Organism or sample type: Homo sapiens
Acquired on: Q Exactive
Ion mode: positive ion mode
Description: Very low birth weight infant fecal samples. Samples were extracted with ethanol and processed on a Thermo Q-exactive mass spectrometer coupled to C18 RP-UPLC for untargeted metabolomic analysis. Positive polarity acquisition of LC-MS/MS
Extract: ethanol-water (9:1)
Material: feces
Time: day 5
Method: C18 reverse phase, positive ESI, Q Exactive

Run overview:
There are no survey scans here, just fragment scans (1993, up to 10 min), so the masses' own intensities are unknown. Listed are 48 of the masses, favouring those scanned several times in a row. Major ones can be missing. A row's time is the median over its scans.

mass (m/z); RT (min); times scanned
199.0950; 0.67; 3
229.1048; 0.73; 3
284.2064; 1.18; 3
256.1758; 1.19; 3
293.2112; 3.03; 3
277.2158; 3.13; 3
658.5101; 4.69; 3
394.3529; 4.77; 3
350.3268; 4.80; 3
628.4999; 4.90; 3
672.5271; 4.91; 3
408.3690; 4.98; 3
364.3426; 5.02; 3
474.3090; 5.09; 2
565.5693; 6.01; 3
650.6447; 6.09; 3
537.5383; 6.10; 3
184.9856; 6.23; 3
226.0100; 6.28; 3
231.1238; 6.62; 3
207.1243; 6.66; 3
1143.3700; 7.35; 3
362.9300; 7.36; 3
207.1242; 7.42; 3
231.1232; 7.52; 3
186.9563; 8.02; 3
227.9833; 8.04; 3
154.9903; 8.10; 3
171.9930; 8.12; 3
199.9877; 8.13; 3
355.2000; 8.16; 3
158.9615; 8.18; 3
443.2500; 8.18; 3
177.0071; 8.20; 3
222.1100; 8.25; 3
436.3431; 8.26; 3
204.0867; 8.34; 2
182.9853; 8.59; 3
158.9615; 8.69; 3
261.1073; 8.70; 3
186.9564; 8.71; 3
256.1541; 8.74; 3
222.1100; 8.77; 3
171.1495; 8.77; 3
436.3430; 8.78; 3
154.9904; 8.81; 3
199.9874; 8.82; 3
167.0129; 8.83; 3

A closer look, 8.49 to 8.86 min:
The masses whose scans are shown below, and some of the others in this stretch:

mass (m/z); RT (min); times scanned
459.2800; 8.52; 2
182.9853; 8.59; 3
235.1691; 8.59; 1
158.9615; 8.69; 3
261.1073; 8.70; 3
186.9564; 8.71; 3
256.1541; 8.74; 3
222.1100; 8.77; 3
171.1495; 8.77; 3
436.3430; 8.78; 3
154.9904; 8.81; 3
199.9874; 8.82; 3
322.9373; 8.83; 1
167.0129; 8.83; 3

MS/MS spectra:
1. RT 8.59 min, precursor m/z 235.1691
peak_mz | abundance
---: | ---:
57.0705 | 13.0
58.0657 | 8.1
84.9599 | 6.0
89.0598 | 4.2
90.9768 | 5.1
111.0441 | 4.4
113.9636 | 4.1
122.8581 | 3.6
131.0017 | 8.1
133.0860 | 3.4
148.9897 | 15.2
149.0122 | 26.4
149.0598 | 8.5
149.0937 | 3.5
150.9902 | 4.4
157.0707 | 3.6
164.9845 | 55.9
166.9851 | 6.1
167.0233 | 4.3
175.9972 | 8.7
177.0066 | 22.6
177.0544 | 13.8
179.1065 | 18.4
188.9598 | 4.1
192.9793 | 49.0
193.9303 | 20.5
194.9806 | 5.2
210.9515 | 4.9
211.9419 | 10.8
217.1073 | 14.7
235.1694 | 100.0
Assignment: Ion formula probably C15H23O2+. Some main peaks are unassigned, so the spectrum may be mixed.

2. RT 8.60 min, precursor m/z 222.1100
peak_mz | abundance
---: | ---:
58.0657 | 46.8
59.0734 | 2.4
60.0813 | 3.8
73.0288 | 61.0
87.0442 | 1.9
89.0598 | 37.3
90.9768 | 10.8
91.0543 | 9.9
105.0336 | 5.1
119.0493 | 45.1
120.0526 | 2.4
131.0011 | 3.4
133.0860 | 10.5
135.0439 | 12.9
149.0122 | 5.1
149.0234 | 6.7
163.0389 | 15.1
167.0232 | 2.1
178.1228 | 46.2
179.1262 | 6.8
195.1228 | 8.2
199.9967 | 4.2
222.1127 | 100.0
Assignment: Likely formula C12H15NO3 ([M+H]+, ion C12H16NO3+). Estimated probability 0.88.
Peak assignments:
58.0657 C3H8N+
60.0813 C3H10N+
73.0288 C3H5O2+
91.0543 C7H7+
105.0336 C7H5O+
119.0493 C8H7O+
135.0439 C8H7O2+ (C4H9NO lost)
149.0234 C8H5O3+ (C4H11N lost)
163.0389 C9H7O3+ (C3H9N lost)
178.1228 C11H16NO+ (CO2 lost)
222.1127 C12H16NO3+ (precursor)

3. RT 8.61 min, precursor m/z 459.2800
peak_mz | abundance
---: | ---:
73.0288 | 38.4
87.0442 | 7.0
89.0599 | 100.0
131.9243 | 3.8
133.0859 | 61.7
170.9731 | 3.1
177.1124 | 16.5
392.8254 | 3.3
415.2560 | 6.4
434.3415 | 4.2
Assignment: Likely decaethylene glycol, OCCOCCOCCOCCOCCOCCOCCOCCOCCOCCO or a close isomer (C20H42O11, [M+H]+). Estimated probability 0.88. Likely class: Organooxygen compounds.
Peak assignments:
73.0288 C3H5O2+
87.0442 C4H7O2+
89.0599 C4H9O2+
133.0859 C6H13O3+
177.1124 C8H17O4+
415.2560 C18H39O10+ (C2H4O lost)
Ranked candidates for C20H42O11 [M+H]+:
0.45 decaethylene glycol, OCCOCCOCCOCCOCCOCCOCCOCCOCCOCCO
0.55 something else

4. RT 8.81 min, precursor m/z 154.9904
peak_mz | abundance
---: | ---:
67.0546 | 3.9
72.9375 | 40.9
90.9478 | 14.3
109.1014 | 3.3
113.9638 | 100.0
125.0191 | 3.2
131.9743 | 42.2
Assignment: Reads as inorganic or metal-containing ion. Estimated probability 0.80.

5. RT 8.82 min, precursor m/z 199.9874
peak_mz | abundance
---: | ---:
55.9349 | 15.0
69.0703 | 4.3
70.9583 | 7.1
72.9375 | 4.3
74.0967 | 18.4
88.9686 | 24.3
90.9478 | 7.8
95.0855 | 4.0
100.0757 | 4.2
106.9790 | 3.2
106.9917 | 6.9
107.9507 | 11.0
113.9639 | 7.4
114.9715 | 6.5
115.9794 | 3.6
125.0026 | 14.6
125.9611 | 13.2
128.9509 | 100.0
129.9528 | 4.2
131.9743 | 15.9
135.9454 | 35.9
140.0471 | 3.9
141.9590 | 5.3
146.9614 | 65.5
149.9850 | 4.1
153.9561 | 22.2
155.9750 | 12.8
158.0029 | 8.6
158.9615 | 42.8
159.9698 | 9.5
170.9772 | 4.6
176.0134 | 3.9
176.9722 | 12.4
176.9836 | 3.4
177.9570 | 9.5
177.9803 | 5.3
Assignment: Reads as inorganic or metal-containing ion. Estimated probability 0.80.

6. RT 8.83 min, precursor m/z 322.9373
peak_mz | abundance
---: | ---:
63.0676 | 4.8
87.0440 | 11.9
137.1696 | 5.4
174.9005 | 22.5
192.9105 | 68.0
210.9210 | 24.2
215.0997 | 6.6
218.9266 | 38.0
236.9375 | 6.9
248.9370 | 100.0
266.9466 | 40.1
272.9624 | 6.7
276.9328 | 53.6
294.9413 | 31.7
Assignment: Reads as inorganic or metal-containing ion. Estimated probability 0.80.

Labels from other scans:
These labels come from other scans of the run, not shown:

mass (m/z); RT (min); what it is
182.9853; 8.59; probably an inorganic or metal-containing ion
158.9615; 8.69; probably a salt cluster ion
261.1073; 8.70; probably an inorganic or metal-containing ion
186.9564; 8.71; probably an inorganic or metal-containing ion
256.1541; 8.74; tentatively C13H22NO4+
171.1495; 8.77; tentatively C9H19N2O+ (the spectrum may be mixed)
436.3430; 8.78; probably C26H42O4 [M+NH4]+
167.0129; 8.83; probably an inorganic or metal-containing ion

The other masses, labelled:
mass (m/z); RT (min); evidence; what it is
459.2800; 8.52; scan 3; likely decaethylene glycol or an isomer, C20H42O11 [M+H]+, usually a lab contaminant
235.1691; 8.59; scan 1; tentatively C15H23O2+ (the spectrum may be mixed)
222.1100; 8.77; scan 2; probably C12H15NO3 [M+H]+
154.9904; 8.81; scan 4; probably an inorganic or metal-containing ion
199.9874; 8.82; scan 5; probably an inorganic or metal-containing ion
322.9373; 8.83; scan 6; probably an inorganic or metal-containing ion